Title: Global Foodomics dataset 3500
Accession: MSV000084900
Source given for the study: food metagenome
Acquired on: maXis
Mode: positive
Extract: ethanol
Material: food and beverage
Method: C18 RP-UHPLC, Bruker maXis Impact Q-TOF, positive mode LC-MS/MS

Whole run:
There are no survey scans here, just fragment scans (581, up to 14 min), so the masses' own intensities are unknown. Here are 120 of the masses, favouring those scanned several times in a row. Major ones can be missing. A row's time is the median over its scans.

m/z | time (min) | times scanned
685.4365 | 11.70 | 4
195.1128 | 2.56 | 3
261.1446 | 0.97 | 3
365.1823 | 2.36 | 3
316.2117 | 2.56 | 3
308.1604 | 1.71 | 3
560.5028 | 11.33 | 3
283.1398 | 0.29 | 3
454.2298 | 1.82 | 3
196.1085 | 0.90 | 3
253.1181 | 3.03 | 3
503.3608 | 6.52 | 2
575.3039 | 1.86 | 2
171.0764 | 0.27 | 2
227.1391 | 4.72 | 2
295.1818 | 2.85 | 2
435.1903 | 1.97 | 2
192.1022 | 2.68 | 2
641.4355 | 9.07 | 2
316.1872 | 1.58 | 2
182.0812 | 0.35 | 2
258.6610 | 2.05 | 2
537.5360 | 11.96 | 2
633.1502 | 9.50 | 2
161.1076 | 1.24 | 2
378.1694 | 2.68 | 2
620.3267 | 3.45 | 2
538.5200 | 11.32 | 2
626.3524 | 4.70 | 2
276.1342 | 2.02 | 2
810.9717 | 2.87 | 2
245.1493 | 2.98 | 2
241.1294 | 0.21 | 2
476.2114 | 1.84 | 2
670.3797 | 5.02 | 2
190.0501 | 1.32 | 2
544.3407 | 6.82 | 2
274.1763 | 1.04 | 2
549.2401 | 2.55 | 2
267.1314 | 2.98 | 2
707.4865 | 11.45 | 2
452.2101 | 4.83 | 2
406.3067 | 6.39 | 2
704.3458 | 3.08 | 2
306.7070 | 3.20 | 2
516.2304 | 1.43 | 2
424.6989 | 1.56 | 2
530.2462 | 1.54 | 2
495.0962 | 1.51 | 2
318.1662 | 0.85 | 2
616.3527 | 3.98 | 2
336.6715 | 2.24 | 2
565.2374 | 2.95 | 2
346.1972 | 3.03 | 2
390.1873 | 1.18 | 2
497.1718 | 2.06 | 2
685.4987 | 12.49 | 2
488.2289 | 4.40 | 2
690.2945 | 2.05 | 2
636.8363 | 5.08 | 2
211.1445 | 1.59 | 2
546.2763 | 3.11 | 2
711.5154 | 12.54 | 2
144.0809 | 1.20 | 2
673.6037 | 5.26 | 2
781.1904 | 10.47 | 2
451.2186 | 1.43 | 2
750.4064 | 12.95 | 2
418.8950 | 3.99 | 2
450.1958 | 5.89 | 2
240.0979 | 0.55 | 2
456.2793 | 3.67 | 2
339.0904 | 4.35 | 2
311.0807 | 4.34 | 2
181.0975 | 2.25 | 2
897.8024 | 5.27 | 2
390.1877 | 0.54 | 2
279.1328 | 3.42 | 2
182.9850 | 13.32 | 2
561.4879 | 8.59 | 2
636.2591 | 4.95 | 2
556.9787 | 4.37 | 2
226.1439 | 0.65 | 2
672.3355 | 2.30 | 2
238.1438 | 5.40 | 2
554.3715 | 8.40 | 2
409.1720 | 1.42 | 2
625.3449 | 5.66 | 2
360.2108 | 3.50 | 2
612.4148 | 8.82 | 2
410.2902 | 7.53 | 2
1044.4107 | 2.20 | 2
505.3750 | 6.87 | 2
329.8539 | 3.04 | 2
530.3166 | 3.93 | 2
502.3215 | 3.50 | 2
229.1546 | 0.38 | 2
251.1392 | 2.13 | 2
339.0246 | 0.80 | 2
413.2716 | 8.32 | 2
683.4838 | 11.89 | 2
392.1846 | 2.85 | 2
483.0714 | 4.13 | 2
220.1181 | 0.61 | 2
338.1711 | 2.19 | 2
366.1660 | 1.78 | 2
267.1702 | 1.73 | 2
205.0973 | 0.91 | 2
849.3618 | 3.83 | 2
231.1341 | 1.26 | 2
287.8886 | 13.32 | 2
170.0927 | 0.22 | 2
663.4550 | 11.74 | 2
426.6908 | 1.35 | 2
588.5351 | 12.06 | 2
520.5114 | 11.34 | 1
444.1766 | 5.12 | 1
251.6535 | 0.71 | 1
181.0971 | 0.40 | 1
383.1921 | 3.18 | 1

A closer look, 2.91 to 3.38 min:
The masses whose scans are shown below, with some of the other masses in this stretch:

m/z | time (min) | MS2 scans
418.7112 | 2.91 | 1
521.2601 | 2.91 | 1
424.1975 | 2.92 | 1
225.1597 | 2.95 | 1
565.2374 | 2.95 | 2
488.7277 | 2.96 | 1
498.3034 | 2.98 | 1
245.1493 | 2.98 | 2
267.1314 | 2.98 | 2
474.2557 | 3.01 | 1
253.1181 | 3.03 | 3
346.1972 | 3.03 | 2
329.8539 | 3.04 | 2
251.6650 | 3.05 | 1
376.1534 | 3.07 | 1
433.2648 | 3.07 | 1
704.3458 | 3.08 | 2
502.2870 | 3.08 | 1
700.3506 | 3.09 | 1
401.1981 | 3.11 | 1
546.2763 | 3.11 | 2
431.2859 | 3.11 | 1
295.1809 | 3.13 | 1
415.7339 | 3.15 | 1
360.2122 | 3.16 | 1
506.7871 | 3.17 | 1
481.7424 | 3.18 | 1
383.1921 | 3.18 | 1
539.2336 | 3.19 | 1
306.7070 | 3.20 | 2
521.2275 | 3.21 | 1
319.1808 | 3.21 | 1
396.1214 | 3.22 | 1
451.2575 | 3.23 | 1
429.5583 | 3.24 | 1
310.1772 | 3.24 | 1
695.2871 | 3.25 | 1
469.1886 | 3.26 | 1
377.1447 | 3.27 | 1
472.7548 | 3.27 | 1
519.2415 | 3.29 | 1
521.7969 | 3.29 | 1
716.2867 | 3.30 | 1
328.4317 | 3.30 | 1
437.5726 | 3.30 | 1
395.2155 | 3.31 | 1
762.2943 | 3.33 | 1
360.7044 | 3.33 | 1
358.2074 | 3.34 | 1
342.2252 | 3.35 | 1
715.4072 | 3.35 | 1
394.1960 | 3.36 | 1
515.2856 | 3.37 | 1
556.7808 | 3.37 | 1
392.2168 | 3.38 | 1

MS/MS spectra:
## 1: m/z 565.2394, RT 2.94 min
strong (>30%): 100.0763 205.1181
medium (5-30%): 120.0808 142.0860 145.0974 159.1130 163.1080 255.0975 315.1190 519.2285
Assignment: Fragments with one fitting formula: 163.1080 C6H15N2O3+, 159.1130 C7H15N2O2+, 145.0974 C6H13N2O2+, 120.0808 C8H10N+, 100.0763 C5H10NO+. No confident formula. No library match.

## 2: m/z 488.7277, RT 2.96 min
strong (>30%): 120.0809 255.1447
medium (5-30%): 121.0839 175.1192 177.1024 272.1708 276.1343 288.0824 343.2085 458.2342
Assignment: Fragments with one fitting formula: 120.0809 C8H10N+. Often a marker: 120.0809 (phenylalanine immonium); isomers are possible. No confident formula. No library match.

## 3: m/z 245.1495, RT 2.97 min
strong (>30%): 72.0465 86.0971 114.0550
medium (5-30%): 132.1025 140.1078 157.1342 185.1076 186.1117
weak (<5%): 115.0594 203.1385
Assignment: C11H21N2O4+; most likely C11H20N2O4 as [M+H]+. No structure assigned.
Ranked candidates for C11H20N2O4 [M+H]+:
  2-(3-acetamidopropanoylamino)-4-methylpentanoic acid, CC(=O)NCCC(=O)NC(CC(C)C)C(=O)O: 41%
  2-(3-acetamidopropanoylamino)-3-methylpentanoic acid, CCC(C)C(NC(=O)CCNC(C)=O)C(=O)O (in silico): 3%
  not listed: 56%
Assigned peaks:
  86.0971 = C5H12N+
  114.0550 = C5H8NO2+
  132.1025 = C6H14NO2+
  140.1078 = C8H14NO+
  157.1342 = C8H17N2O+ loss of C3H4O3
  203.1385 = C9H19N2O3+ loss of C2H2O

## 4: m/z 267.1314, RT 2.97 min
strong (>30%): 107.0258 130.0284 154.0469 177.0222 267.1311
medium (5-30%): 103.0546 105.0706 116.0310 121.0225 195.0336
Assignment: Comes out with scan 3, and the two masses fit one molecule, C11H20N2O4, as [M+H]+ there and [M+Na]+ here. That would make the ion C11H20N2NaO4+.
Assigned peaks:
  103.0546 = C8H7+
  105.0706 = C8H9+
  154.0469 = C5H9NNaO3+
  267.1311 = precursor

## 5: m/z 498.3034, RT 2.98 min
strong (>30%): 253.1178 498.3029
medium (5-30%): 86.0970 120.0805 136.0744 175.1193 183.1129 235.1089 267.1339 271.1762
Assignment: Fragments with one fitting formula: 120.0805 C8H10N+, 86.0970 C5H12N+. Often a marker: 120.0805 (phenylalanine immonium), 86.0970 (leucine or isoleucine immonium); isomers are possible. No confident formula. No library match.

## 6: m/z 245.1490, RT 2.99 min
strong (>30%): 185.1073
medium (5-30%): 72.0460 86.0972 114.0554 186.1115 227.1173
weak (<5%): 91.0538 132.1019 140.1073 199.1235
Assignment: The ion is C11H21N2O4+. This scan alone may not settle the call. Much of the strong signal is not assigned to this ion.

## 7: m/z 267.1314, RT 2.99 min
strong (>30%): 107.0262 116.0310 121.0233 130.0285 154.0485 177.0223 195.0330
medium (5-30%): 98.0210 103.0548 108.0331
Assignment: Elutes with scan 3, and the two masses fit one molecule, C11H20N2O4, as [M+H]+ there and [M+Na]+ here. That would make the ion C11H20N2NaO4+.

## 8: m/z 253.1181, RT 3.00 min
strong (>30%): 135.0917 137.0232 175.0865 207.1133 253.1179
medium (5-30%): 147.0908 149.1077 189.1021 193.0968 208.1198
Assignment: The ion is C12H17N2O4+.
Assigned peaks:
  135.0917 = C8H11N2+
  137.0232 = C7H5O3+
  149.1077 = C9H13N2+
  175.0865 = C10H11N2O+ loss of C2H6O3
  189.1021 = C11H13N2O+ loss of CH2O2 + H2O
  193.0968 = C10H13N2O2+ loss of C2H4O2
  207.1133 = C11H15N2O2+ loss of CH2O2
  253.1179 = precursor

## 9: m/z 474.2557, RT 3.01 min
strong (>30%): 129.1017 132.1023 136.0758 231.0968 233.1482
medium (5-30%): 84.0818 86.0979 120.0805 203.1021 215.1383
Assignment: C20H36N5O8+; most likely C20H35N5O8 as [M+H]+. No structure assigned. This scan alone may not settle the call.
Ranked candidates for C20H35N5O8 [M+H]+:
  CC(C)CC(NC(=O)C(CCC(=O)O)NC(=O)C(CC(N)=O)NC(=O)C(N)C(C)C)C(=O)O (in silico): 9%
  CCC(C)C(NC(=O)C(CCC(=O)O)NC(=O)C(CC(N)=O)NC(=O)C(N)C(C)C)C(=O)O (in silico): 3%
  not listed: 88%
Assigned peaks:
  84.0818 = C5H10N+
  120.0805 = C8H10N+
  132.1023 = C6H14NO2+
  136.0758 = C8H10NO+
  231.0968 = C7H13N5O4+•

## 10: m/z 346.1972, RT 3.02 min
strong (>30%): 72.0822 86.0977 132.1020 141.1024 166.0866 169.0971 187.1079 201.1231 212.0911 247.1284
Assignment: C15H28N3O6+; most likely C15H27N3O6 as [M+H]+. No structure assigned.
Ranked candidates for C15H27N3O6 [M+H]+:
  Val-Asp-Leu, CC(C)CC(NC(=O)C(CC(=O)O)NC(=O)C(N)C(C)C)C(=O)O: 11%
  not listed: 89%
Assigned peaks:
  132.1020 = C6H14NO2+
  141.1024 = C7H13N2O+
  166.0866 = C9H12NO2+
  169.0971 = C8H13N2O2+
  187.1079 = C8H15N2O3+
  201.1231 = C9H17N2O3+

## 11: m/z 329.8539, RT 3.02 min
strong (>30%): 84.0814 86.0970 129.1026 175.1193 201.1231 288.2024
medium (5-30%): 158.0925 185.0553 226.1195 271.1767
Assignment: Fragments with one fitting formula: 86.0970 C5H12N+, 84.0814 C5H10N+. Often a marker: 86.0970 (leucine or isoleucine immonium), 84.0814 (lysine or pipecolate immonium); isomers are possible. No confident formula. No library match.

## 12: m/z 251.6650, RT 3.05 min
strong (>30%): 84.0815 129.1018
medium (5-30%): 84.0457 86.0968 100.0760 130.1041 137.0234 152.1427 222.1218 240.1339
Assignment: No confident formula. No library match.

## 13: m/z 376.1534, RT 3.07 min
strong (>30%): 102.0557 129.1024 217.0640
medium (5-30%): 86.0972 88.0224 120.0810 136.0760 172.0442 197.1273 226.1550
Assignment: Fragments with one fitting formula: 136.0760 C8H10NO+, 120.0810 C8H10N+, 102.0557 C4H8NO2+, 86.0972 C5H12N+. Often a marker: 136.0760 (tyrosine immonium), 120.0810 (phenylalanine immonium), 86.0972 (leucine or isoleucine immonium); isomers are possible. No confident formula. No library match.

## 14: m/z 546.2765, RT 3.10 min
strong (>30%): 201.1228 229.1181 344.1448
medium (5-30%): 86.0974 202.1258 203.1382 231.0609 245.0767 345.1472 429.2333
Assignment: C23H40N5O10+; most likely C23H39N5O10 as [M+H]+. No structure assigned. Likely class: Polypeptides.
Assigned peaks:
  86.0974 = C5H12N+
  229.1181 = C10H17N2O4+
  231.0609 = C8H11N2O6+
  245.0767 = C9H13N2O6+
  344.1448 = C14H22N3O7+

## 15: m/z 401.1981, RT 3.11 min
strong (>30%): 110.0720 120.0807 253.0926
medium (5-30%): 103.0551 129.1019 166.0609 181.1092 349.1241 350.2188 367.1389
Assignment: Fragments with one fitting formula: 166.0609 C7H8N3O2+, 120.0807 C8H10N+, 103.0551 C8H7+. Often a marker: 120.0807 (phenylalanine immonium); isomers are possible. No confident formula. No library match.

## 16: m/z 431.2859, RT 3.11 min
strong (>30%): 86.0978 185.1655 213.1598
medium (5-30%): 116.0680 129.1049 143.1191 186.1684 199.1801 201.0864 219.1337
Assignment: C20H39N4O6+; most likely C20H38N4O6 as [M+H]+. No structure assigned. This scan alone may not settle the call.
Assigned peaks:
  143.1191 = C7H15N2O+
  185.1655 = C10H21N2O+
  199.1801 = C11H23N2O+
  213.1598 = C11H21N2O2+
  219.1337 = C9H19N2O4+

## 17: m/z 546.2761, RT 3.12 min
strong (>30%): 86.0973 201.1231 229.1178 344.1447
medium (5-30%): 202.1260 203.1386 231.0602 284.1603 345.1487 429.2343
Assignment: C23H40N5O10+; most likely C23H39N5O10 as [M+H]+. No structure assigned.
Assigned peaks:
  86.0973 = C5H12N+
  201.1231 = C9H17N2O3+
  203.1386 = C9H19N2O3+
  231.0602 = C6H9N5O5+•
  284.1603 = C13H22N3O4+
  344.1447 = C14H22N3O7+
  429.2343 = C19H33N4O7+

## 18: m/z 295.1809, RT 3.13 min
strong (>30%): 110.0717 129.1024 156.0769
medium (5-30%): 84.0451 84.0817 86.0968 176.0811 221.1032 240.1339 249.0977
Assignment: Fragments with one fitting formula: 86.0968 C5H12N+, 84.0451 C4H6NO+. Often a marker: 86.0968 (leucine or isoleucine immonium); isomers are possible. No confident formula. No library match.

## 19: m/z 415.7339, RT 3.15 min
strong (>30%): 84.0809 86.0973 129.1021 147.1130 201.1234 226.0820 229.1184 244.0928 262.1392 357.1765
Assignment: Fragments with one fitting formula: 147.1130 C6H15N2O2+, 84.0809 C5H10N+. Often a marker: 84.0809 (lysine or pipecolate immonium); isomers are possible. No confident formula. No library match.

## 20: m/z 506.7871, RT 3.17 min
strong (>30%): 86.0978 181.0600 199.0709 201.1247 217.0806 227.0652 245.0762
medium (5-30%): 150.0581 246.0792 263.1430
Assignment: No confident formula. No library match.

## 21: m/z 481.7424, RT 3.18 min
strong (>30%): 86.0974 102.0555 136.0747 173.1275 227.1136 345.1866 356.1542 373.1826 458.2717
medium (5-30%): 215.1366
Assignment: Fragments with one fitting formula: 102.0555 C4H8NO2+. No confident formula. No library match.

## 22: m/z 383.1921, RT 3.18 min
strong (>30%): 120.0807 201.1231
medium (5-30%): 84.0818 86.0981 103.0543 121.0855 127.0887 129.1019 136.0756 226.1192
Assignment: Fragments with one fitting formula: 120.0807 C8H10N+, 103.0543 C8H7+. Often a marker: 120.0807 (phenylalanine immonium); isomers are possible. No confident formula. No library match.

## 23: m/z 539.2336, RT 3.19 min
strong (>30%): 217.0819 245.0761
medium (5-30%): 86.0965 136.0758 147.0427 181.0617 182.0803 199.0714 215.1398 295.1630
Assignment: C24H35N4O10+; most likely C24H34N4O10 as [M+H]+. No structure assigned.
Ranked candidates for C24H34N4O10 [M+H]+:
  CCC(C)C(NC(=O)C(CCC(=O)O)NC(=O)C(N)CC(=O)O)C(=O)NC(Cc1ccc(O)cc1)C(=O)O (in silico): 8%
  CC(C)CC(NC(=O)C(CCC(=O)O)NC(=O)C(N)CC(=O)O)C(=O)NC(Cc1ccc(O)cc1)C(=O)O (in silico): 6%
  not listed: 86%
Assigned peaks:
  86.0965 = C5H12N+
  136.0758 = C8H10NO+
  147.0427 = C7H5N3O+•
  181.0617 = C8H9N2O3+
  182.0803 = C7H10N4O2+•
  199.0714 = C8H11N2O4+
  215.1398 = C10H19N2O3+
  217.0819 = C8H13N2O5+

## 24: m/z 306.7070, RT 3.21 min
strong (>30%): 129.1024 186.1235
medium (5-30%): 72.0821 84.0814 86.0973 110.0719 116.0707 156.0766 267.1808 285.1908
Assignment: Fragments with one fitting formula: 84.0814 C5H10N+. No confident formula. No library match.

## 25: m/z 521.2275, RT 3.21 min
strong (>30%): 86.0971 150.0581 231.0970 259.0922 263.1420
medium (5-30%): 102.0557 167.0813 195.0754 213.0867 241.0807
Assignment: C21H37N4O9S+; most likely C21H36N4O9S as [M+H]+. No structure assigned.
Ranked candidates for C21H36N4O9S [M+H]+:
  CSCCC(NC(=O)C(CC(C)C)NC(=O)C(CCC(=O)O)NC(=O)C(N)CCC(=O)O)C(=O)O (in silico): 10%
  CCC(C)C(NC(=O)C(CCC(=O)O)NC(=O)C(N)CCC(=O)O)C(=O)NC(CCSC)C(=O)O (in silico): 4%
  not listed: 86%
Assigned peaks:
  86.0971 = C5H12N+
  102.0557 = C4H8NO2+
  150.0581 = C5H12NO2S+
  167.0813 = C8H11N2O2+
  213.0867 = C9H13N2O4+
  241.0807 = C14H13N2S+
  259.0922 = C10H15N2O6+

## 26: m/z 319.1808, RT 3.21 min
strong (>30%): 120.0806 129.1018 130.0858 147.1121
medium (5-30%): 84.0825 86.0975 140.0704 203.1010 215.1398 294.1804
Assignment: Fragments with one fitting formula: 120.0806 C8H10N+. Often a marker: 120.0806 (phenylalanine immonium); isomers are possible. No confident formula. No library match.

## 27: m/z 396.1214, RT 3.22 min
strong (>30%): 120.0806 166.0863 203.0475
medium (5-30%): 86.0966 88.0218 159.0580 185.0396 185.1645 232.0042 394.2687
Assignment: Fragments with one fitting formula: 120.0806 C8H10N+, 86.0966 C5H12N+. Often a marker: 120.0806 (phenylalanine immonium), 86.0966 (leucine or isoleucine immonium); isomers are possible. No confident formula. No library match.

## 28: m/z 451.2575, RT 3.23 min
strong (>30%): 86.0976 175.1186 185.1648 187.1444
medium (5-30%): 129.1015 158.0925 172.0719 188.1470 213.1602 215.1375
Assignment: Fragments with one fitting formula: 172.0719 C6H10N3O3+, 158.0925 C6H12N3O2+. No confident formula. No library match.

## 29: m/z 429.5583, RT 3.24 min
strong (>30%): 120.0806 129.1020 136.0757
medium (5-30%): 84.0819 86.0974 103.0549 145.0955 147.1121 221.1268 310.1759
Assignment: Fragments with one fitting formula: 136.0757 C8H10NO+, 120.0806 C8H10N+, 103.0549 C8H7+. Often a marker: 136.0757 (tyrosine immonium), 120.0806 (phenylalanine immonium); isomers are possible. No confident formula. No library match.

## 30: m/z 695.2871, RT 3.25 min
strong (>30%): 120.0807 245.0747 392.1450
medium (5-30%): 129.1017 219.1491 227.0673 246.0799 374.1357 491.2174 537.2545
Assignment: Fragments with one fitting formula: 120.0807 C8H10N+. Often a marker: 120.0807 (phenylalanine immonium); isomers are possible. No confident formula. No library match.

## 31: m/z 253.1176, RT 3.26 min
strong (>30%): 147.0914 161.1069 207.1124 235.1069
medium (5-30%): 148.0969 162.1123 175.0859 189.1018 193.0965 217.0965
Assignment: C12H17N2O4+; most likely C12H16N2O4 as [M+H]+. No structure assigned.
Ranked candidates for C12H16N2O4 [M+H]+:
  3-ethyl-2,5-pyrazinedipropanoic acid, CCc1nc(CCC(=O)O)cnc1CCC(=O)O: 43%
  Cc1nc(CCC(=O)O)c(C)nc1CCC(=O)O: 11%
  O=C(O)CCCc1cnc(CCCC(=O)O)cn1 (in silico): 3%
  not listed: 43%
Assigned peaks:
  147.0914 = C9H11N2+
  161.1069 = C10H13N2+ loss of C2H4O4
  189.1018 = C11H13N2O+ loss of CH2O2 + H2O
  207.1124 = C11H15N2O2+ loss of CH2O2

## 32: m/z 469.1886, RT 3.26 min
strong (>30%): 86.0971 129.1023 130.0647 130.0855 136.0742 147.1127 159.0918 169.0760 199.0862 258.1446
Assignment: Fragments with one fitting formula: 159.0918 C10H11N2+, 147.1127 C6H15N2O2+, 86.0971 C5H12N+. Often a marker: 159.0918 (tryptophan immonium), 86.0971 (leucine or isoleucine immonium); isomers are possible. No confident formula. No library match.

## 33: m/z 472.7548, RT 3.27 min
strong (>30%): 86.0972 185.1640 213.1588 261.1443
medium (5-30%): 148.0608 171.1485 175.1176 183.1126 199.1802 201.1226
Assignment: Fragments with one fitting formula: 148.0608 C5H10NO4+, 86.0972 C5H12N+. Often a marker: 86.0972 (leucine or isoleucine immonium); isomers are possible. No confident formula. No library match.

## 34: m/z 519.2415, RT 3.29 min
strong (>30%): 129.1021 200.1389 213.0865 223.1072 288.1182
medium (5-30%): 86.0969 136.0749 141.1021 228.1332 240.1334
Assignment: Fragments with one fitting formula: 86.0969 C5H12N+. Often a marker: 86.0969 (leucine or isoleucine immonium); isomers are possible. No confident formula. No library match.

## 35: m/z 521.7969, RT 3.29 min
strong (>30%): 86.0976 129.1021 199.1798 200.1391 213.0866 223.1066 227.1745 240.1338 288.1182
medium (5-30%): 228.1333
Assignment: No confident formula. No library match.

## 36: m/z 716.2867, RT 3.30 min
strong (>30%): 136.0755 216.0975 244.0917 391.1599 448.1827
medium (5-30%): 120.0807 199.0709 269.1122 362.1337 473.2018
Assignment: C32H42N7O12+; most likely C32H41N7O12 as [M+H]+. No structure assigned.
Ranked candidates for C32H41N7O12 [M+H]+:
  NC(=O)CC(N)C(=O)NC(CCC(=O)O)C(=O)NC(Cc1ccccc1)C(=O)NCC(=O)NC(Cc1ccc(O)cc1)C(=O)NC(CO)C(=O)O (in silico): 20%
  not listed: 80%
Assigned peaks:
  120.0807 = C8H10N+
  136.0755 = C8H10NO+
  216.0975 = C8H14N3O4+
  244.0917 = C7H12N6O4+•
  391.1599 = C17H27O10+

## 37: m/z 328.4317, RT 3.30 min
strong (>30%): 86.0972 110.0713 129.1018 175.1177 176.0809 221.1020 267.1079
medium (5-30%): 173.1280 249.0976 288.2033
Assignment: Fragments with one fitting formula: 110.0713 C5H8N3+, 86.0972 C5H12N+. Often a marker: 110.0713 (histidine immonium), 86.0972 (leucine or isoleucine immonium); isomers are possible. No confident formula. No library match.

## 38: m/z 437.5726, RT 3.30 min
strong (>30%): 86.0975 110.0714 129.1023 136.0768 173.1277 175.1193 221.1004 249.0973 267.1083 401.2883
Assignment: Fragments with one fitting formula: 110.0714 C5H8N3+. Often a marker: 110.0714 (histidine immonium); isomers are possible. No confident formula. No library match.

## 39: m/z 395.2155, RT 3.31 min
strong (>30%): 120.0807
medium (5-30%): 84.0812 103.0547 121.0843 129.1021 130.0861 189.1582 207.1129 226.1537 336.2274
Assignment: Fragments with one fitting formula: 120.0807 C8H10N+, 103.0547 C8H7+, 84.0812 C5H10N+. Often a marker: 120.0807 (phenylalanine immonium); isomers are possible. No confident formula. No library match.

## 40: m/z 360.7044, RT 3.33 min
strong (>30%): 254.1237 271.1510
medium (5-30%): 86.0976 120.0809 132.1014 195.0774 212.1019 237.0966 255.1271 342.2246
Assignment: Fragments with one fitting formula: 120.0809 C8H10N+. Often a marker: 120.0809 (phenylalanine immonium); isomers are possible. No confident formula. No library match.

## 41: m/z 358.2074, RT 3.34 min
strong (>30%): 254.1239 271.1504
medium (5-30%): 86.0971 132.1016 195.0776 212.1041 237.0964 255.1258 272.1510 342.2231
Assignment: Fragments with one fitting formula: 86.0971 C5H12N+. No confident formula. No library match.

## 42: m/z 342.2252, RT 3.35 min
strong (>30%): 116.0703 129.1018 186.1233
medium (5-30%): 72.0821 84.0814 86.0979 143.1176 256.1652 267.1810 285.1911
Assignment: Fragments with one fitting formula: 116.0703 C5H10NO2+, 84.0814 C5H10N+. No confident formula. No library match.

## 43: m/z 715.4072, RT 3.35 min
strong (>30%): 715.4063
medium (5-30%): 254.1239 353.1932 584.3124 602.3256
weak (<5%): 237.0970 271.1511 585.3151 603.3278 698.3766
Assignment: No confident formula. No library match.

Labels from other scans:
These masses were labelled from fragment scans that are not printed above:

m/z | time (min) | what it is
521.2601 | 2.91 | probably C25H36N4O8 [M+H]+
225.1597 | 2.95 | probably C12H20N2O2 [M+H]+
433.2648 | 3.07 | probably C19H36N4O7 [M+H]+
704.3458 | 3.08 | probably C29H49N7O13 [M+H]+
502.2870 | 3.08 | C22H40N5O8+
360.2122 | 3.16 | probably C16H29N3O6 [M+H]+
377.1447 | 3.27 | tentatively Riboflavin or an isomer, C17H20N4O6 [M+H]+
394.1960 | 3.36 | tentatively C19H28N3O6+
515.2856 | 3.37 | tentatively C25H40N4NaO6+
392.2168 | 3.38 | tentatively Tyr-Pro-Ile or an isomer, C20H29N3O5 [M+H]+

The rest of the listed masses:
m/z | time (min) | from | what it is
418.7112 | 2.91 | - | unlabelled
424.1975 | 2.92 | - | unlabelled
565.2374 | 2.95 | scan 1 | unlabelled
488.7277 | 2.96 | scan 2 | unlabelled
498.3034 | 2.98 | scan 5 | unlabelled
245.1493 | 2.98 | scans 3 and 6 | probably C11H20N2O4 [M+H]+
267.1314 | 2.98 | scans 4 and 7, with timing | probably [M+Na]+ of the molecule that gives 245.1493 (C11H20N2O4)
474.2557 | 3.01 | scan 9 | probably C20H35N5O8 [M+H]+
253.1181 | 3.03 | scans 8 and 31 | probably C12H16N2O4 [M+H]+
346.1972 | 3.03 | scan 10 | probably C15H27N3O6 [M+H]+
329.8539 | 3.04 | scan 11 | unlabelled
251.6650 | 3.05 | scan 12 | unlabelled
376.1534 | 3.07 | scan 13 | unlabelled
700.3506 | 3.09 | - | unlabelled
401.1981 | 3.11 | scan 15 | unlabelled
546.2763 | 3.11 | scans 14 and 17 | probably C23H39N5O10 [M+H]+
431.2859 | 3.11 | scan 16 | probably C20H38N4O6 [M+H]+
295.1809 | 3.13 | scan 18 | unlabelled
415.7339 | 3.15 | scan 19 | unlabelled
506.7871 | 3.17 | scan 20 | unlabelled
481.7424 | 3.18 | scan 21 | unlabelled
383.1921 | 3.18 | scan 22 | unlabelled
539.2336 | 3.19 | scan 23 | probably C24H34N4O10 [M+H]+
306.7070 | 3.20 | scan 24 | unlabelled
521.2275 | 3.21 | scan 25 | probably C21H36N4O9S [M+H]+
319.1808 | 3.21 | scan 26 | unlabelled
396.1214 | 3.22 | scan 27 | unlabelled
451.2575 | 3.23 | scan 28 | unlabelled
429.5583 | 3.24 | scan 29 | unlabelled
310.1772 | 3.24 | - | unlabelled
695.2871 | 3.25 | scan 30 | unlabelled
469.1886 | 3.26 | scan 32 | unlabelled
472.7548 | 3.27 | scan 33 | unlabelled
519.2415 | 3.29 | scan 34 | unlabelled
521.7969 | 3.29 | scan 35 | unlabelled
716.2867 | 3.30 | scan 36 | probably C32H41N7O12 [M+H]+
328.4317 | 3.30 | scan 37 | unlabelled
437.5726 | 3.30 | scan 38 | unlabelled
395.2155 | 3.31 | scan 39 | unlabelled
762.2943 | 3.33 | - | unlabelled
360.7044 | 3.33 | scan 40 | unlabelled
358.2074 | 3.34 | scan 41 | unlabelled
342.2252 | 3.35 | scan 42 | unlabelled
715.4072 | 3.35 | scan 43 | unlabelled
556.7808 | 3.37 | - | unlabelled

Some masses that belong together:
- At 2.98 min, 2 masses probably come from one molecule, C11H20N2O4: 245.1493 [M+H]+ and 267.1314 [M+Na]+.